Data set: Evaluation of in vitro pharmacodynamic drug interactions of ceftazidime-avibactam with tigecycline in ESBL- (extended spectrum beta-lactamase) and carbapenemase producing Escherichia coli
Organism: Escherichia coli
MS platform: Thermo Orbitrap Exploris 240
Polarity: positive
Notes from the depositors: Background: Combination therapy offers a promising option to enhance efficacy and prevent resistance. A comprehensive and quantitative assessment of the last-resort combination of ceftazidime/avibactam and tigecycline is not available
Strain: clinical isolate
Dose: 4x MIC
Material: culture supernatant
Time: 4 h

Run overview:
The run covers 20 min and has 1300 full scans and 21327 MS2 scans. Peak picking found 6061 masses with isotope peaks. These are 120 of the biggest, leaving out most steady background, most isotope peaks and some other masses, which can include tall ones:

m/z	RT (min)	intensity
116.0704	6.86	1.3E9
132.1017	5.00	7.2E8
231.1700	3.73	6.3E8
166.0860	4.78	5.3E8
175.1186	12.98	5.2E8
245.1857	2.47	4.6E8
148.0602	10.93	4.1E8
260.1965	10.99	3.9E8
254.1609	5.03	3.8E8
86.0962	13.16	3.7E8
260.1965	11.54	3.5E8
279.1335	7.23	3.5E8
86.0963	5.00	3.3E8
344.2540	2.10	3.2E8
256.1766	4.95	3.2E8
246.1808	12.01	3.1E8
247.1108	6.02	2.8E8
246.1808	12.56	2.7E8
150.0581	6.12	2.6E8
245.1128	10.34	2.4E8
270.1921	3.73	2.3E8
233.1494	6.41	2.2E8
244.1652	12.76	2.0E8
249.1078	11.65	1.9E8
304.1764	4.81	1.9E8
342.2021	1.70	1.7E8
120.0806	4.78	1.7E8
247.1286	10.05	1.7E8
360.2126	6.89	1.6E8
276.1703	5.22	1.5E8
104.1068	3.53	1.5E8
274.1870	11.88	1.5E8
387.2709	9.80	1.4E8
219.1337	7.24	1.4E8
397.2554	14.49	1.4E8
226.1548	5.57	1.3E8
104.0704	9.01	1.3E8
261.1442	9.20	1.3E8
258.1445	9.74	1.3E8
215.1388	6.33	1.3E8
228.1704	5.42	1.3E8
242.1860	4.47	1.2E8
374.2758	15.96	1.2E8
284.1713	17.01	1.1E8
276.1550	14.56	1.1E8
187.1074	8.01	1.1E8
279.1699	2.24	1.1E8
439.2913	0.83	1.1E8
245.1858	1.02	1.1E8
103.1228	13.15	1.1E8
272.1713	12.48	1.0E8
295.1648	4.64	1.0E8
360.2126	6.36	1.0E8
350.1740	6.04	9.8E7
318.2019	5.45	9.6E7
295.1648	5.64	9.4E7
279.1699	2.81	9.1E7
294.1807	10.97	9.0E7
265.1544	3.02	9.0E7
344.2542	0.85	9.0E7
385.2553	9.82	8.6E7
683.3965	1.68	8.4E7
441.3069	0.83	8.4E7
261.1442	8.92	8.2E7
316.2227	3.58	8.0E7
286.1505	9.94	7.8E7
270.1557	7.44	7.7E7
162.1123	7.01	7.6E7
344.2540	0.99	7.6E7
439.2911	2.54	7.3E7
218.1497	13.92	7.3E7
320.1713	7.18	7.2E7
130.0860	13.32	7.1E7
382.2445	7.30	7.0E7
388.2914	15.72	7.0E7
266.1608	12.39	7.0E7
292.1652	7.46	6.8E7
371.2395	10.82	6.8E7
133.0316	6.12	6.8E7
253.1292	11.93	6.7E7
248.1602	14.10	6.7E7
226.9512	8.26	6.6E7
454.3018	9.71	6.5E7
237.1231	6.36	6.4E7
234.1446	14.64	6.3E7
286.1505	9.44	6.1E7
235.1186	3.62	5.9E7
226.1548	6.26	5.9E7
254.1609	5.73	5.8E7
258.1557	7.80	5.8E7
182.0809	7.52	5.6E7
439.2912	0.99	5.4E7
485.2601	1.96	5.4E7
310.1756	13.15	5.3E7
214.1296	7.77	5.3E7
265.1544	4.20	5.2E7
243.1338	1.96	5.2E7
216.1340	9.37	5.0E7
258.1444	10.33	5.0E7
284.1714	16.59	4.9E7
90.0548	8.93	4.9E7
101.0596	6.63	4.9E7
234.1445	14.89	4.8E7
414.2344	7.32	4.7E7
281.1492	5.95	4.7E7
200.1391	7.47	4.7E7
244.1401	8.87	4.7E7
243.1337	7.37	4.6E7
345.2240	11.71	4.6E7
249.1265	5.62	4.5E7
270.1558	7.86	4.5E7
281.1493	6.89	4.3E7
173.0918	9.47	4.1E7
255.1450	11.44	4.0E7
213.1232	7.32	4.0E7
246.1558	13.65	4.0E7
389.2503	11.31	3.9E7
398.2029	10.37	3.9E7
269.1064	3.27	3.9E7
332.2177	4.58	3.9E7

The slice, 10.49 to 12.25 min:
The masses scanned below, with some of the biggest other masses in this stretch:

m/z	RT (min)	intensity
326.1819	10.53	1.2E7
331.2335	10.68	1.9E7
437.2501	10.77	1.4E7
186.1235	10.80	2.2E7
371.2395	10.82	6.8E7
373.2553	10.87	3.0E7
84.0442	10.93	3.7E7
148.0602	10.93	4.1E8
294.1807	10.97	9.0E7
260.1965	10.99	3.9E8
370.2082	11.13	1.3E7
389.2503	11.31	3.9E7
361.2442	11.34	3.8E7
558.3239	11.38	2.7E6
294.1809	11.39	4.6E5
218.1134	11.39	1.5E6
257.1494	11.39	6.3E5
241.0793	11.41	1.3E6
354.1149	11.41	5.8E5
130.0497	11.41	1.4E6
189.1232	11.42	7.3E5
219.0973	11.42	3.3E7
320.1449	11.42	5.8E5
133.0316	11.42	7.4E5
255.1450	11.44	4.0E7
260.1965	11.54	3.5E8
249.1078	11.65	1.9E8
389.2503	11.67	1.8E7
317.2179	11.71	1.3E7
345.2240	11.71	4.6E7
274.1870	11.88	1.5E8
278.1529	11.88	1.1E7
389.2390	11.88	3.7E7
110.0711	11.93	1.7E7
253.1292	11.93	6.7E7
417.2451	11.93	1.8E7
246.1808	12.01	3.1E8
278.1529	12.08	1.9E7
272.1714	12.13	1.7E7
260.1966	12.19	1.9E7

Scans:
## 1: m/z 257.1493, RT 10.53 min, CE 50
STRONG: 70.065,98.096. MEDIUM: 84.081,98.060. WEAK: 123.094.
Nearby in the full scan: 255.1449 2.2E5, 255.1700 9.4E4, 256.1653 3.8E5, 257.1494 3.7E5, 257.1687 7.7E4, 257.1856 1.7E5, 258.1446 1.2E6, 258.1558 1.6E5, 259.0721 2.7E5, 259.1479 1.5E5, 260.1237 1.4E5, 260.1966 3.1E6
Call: Ion C12H21N2O4+, likely [M+H]+ of C12H20N2O4; structure open. Estimated probability 0.75. Class: Carboxylic acids and derivatives.
Peaks: 70.065: C4H8N+; 84.081: C5H10N+; 98.060: C5H8NO+; 98.096: C6H12N+
Ranked candidates for C12H20N2O4 [M+H]+: CCC(C)C(NC(=O)CN1CCCC1=O)C(=O)O, p=10%; CC(C)CC(NC(=O)C1CCCN1C=O)C(=O)O (in silico), p=6%; CCC(C)C(NC(=O)C1CCCN1C=O)C(=O)O (in silico), p=5%; CC(C)CC(NC(=O)CN1CCCC1=O)C(=O)O, p=3%; other, p=76%

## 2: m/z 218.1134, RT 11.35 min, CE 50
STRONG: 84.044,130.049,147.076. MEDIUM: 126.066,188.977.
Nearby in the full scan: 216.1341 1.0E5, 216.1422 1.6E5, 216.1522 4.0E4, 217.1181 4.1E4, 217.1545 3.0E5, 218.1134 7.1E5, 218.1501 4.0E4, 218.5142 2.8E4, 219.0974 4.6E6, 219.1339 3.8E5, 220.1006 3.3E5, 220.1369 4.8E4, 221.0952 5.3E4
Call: [M+H]+ of C8H15N3O4; probably Alanyl-l-glutamine, CC(N)C(=O)NC(CCC(N)=O)C(=O)O or a near isomer. Estimated probability 0.74. Class: Carboxylic acids and derivatives.
Peaks: 84.044: C4H6NO+; 126.066: C5H8N3O+; 130.049: C5H8NO3+; 147.076: C5H11N2O3+

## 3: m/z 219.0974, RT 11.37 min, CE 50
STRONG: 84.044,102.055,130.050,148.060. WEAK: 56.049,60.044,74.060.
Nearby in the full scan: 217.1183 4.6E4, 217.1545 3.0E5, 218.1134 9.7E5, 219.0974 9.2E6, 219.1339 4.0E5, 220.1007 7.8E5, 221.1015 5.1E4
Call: [M+H]+ of C8H14N2O5; probably Alanine glutamate, CC(N)C(=O)NC(CCC(=O)O)C(=O)O or a near isomer. Estimated probability 0.82. Class: Carboxylic acids and derivatives.
Peaks: 56.049: C3H6N+; 60.044: C2H6NO+; 74.060: C3H8NO+; 84.044: C4H6NO+; 102.055: C4H8NO2+; 130.050: C5H8NO3+; 148.060: C5H10NO4+

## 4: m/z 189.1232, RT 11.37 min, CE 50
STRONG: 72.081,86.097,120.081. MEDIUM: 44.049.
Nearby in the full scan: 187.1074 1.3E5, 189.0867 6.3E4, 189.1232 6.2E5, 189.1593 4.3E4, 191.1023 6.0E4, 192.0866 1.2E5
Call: Ion formula C8H17N2O3+; adduct and structure open. Estimated probability 1.00. Class: Carboxylic acids and derivatives. Possibly formed in the source.
Peaks: 44.049: C2H6N+; 72.081: C4H10N+; 86.097: C5H12N+

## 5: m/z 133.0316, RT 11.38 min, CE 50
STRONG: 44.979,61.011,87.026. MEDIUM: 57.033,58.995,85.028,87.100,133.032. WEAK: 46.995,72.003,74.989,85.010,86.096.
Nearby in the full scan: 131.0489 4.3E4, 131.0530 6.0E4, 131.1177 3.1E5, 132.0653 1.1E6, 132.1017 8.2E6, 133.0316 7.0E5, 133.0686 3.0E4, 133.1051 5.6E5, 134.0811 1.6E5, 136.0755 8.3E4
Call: Ion C5H9O2S+, likely [M+H]+ of C5H8O2S; structure open. Estimated probability 0.73.
Peaks: 44.979: CHS+; 46.995: CH3S+; 57.033: C3H5O+; 58.995: C2H3S+; 61.011: C2H5S+; 74.989: C2H3OS+; 85.010: C4H5S+; 85.028: C4H5O2+; 87.026: C4H7S+; 133.032: precursor
Ranked candidates for C5H8O2S [M+H]+: 3-methylsulfanyloxolan-2-one, CSC1CCOC1=O, p=19%; other, p=81%

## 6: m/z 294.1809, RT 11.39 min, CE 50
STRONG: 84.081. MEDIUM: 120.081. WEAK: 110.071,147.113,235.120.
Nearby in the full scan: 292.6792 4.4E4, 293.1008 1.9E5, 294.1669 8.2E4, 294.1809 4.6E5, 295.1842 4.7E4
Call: Ion formula probably C15H24N3O3+. A better scan would help confirm this. Estimated probability 0.89.
Peaks: 84.081: C5H10N+; 110.071: C5H8N3+; 120.081: C8H10N+; 147.113: C6H15N2O2+

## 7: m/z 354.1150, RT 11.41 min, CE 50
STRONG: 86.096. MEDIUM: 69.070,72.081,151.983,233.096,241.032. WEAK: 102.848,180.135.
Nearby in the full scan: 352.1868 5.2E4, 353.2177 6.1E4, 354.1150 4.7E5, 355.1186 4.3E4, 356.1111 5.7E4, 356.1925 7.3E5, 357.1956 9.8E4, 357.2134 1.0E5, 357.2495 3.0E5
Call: Ion C12H24N3O5S2+, likely [M+H]+ of C12H23N3O5S2; structure open. Estimated probability 0.98. Class: Carboxylic acids and derivatives.
Peaks: 69.070: C5H9+; 72.081: C4H10N+; 86.096: C5H12N+; 151.983: C3H6NO2S2+; 233.096: C9H17N2O3S+; 241.032: C6H13N2O4S2+
Ranked candidates for C12H23N3O5S2 [M+H]+: CCC(C)C(N)C(=O)NC(CSSCC(N)C(=O)O)C(=O)O (in silico), p=20%; other, p=80%

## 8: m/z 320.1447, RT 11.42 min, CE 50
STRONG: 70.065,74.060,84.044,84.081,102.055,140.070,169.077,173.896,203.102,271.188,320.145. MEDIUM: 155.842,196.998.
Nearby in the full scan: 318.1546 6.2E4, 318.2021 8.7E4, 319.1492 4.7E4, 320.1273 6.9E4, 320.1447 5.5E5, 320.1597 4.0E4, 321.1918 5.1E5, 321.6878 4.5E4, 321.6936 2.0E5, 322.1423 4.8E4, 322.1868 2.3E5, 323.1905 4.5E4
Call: Ion C12H22N3O7+, likely [M+H]+ of C12H21N3O7; structure open. Estimated probability 0.92.
Peaks: 70.065: C4H8N+; 74.060: C3H8NO+; 84.044: C4H6NO+; 84.081: C5H10N+; 102.055: C4H8NO2+; 140.070: C7H10NO2+; 203.102: C8H15N2O4+; 320.145: precursor
Ranked candidates for C12H21N3O7 [M+H]+: Thr-Glu-Ala, CC(NC(=O)C(CCC(=O)O)NC(=O)C(N)C(C)O)C(=O)O, p=8%; Thr-Ala-Glu, CC(NC(=O)C(N)C(C)O)C(=O)NC(CCC(=O)O)C(=O)O, p=3%; other, p=89%

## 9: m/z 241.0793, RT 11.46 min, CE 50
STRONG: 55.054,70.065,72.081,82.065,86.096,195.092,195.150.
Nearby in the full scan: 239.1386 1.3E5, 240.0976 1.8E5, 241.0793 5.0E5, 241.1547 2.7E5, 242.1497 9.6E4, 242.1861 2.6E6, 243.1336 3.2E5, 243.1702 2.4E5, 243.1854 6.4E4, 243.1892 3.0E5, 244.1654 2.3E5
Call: Elutes with scan 3, and together they fit one molecule, C8H14N2O5, as [M+H]+ there and [M+Na]+ here. So this ion is probably C8H14N2NaO5+.
Peaks: 55.054: C4H7+; 70.065: C4H8N+; 72.081: C4H10N+; 82.065: C5H8N+; 86.096: C5H12N+
Ranked candidates for C8H14N2O5 [M+Na]+: Alanine glutamate, CC(N)C(=O)NC(CCC(=O)O)C(=O)O, p=24%; other, p=76%

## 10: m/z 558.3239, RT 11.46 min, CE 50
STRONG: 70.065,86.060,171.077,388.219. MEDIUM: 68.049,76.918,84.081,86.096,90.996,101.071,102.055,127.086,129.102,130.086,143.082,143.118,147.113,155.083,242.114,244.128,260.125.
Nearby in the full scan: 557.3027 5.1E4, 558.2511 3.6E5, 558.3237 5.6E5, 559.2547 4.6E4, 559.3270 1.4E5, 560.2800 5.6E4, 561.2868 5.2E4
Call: Ion C24H44N7O8+, likely [M+H]+ of C24H43N7O8; structure open. Estimated probability 0.95. Class: Carboxylic acids and derivatives.
Peaks: 68.049: C4H6N+; 70.065: C4H8N+; 84.081: C5H10N+; 86.060: C4H8NO+; 86.096: C5H12N+; 101.071: C4H9N2O+; 102.055: C4H8NO2+; 127.086: C6H11N2O+; 129.102: C6H13N2O+; 130.086: C6H12NO2+; 143.082: C6H11N2O2+; 143.118: C7H15N2O+; 147.113: C6H15N2O2+; 171.077: C7H11N2O3+; 242.114: C10H16N3O4+; 244.128: C10H18N3O4+; 388.219: C16H30N5O6+

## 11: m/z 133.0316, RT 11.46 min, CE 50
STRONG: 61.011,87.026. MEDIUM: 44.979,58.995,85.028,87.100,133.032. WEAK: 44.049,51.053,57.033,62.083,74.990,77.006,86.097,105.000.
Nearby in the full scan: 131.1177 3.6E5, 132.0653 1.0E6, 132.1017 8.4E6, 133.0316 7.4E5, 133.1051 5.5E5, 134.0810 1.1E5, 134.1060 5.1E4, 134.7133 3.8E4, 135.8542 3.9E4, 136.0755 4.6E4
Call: Ion formula C5H9O2S+; adduct and structure open. Estimated probability 1.00.
Peaks: 44.979: CHS+; 57.033: C3H5O+; 58.995: C2H3S+; 61.011: C2H5S+; 74.990: C2H3OS+; 77.006: C2H5OS+; 85.028: C4H5O2+; 87.026: C4H7S+; 105.000: C3H5O2S+; 133.032: precursor

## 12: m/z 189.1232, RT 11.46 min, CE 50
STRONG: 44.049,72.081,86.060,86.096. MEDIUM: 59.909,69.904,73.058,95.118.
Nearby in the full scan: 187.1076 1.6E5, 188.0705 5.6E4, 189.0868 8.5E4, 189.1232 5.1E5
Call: Ion formula C8H17N2O3+; adduct and structure open. Estimated probability 1.00. Class: Carboxylic acids and derivatives. Possibly formed in the source.
Peaks: 44.049: C2H6N+; 72.081: C4H10N+; 86.060: C4H8NO+; 86.096: C5H12N+

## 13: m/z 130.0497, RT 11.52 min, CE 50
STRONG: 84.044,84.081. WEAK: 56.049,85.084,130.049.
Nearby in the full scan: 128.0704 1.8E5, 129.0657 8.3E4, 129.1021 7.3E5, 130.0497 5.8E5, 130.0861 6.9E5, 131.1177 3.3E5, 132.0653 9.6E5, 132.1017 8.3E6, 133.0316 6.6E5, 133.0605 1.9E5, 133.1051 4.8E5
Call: Ion formula C5H8NO3+; adduct and structure open. Possibly formed in the source. Some main peaks are unassigned, so the spectrum may be mixed. The spectrum may be mixed.

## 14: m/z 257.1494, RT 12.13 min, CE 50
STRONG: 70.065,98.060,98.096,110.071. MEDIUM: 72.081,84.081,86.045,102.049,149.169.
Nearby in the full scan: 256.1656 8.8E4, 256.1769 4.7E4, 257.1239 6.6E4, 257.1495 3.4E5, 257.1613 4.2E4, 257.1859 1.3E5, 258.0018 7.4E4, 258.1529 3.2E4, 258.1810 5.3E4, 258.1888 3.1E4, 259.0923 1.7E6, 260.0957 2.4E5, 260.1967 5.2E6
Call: Ion C12H21N2O4+, likely [M+H]+ of C12H20N2O4; structure open. Estimated probability 0.72. Class: Carboxylic acids and derivatives.
Peaks: 70.065: C4H8N+; 72.081: C4H10N+; 84.081: C5H10N+; 98.060: C5H8NO+; 98.096: C6H12N+
Ranked candidates for C12H20N2O4 [M+H]+: CCC(C)C(NC(=O)CN1CCCC1=O)C(=O)O, p=10%; CC(C)CC(NC(=O)C1CCCN1C=O)C(=O)O (in silico), p=6%; CCC(C)C(NC(=O)C1CCCN1C=O)C(=O)O (in silico), p=5%; CC(C)CC(NC(=O)CN1CCCC1=O)C(=O)O, p=3%; other, p=76%

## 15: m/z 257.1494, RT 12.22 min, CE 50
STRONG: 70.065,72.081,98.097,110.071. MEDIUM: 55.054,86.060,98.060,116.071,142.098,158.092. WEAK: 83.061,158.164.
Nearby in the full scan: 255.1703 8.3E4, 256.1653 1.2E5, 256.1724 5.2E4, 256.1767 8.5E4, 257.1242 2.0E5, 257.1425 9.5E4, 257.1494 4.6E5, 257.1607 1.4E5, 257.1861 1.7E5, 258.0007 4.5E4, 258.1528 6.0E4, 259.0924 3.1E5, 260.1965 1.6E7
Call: Ion formula probably C12H21N2O4+. Estimated probability 0.69. The spectrum may be mixed.
Peaks: 55.054: C4H7+; 70.065: C4H8N+; 72.081: C4H10N+; 83.061: C4H7N2+; 86.060: C4H8NO+; 98.060: C5H8NO+; 98.097: C6H12N+; 116.071: C5H10NO2+

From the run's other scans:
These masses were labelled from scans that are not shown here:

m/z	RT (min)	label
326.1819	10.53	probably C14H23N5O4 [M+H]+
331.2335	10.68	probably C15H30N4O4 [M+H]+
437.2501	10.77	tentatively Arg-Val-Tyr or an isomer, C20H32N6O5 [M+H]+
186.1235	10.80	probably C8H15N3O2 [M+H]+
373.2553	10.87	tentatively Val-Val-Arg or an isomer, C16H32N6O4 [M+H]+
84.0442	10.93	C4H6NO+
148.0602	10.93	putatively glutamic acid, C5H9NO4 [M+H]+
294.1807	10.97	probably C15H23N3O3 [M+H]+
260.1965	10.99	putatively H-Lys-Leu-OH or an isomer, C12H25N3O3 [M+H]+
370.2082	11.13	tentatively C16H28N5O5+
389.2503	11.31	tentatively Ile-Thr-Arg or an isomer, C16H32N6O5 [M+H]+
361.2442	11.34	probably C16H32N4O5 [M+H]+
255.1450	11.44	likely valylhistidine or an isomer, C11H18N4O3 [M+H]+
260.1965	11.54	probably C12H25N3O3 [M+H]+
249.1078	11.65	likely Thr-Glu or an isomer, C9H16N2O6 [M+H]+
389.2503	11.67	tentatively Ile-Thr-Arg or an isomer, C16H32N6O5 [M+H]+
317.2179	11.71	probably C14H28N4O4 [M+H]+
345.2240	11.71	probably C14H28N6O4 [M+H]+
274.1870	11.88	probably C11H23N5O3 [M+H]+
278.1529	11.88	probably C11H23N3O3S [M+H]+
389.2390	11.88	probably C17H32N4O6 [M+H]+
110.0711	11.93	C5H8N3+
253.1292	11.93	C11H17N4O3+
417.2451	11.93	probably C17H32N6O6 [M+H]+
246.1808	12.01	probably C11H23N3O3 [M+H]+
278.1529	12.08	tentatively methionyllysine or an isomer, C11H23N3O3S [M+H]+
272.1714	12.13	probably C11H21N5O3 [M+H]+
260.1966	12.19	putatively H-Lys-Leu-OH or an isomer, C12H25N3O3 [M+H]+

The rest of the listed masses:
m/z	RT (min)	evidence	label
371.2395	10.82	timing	probably [2M+H]+ of the molecule that gives 186.1235 (C8H15N3O2)
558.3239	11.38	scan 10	probably C24H43N7O8 [M+H]+
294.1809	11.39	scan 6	tentatively C15H24N3O3+
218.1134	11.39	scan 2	likely Alanyl-l-glutamine or an isomer, C8H15N3O4 [M+H]+
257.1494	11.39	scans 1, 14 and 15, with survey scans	probably an isotope peak of 255.1450, and not the ion that its scan alone suggests
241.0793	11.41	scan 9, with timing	probably [M+Na]+ of the molecule that gives 219.0973 (likely Alanine glutamate or an isomer)
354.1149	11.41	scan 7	probably C12H23N3O5S2 [M+H]+
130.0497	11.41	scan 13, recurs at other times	probably C5H8NO3+ (the spectrum may be mixed) (perhaps background, or a peak's tail)
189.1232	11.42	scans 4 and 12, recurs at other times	C8H17N2O3+ (perhaps background, or a peak's tail)
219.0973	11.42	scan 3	likely Alanine glutamate or an isomer, C8H14N2O5 [M+H]+
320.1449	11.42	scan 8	probably C12H21N3O7 [M+H]+
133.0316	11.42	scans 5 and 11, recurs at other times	probably C5H8O2S [M+H]+ (perhaps background, or a peak's tail)

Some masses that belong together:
- At 10.80 min, 2 masses probably come from one molecule, C8H15N3O2: 186.1235 [M+H]+ and 371.2395 [2M+H]+.
- At 11.42 min, 2 masses probably come from one molecule, likely Alanine glutamate or an isomer (C8H14N2O5): 219.0973 [M+H]+ and 241.0793 [M+Na]+.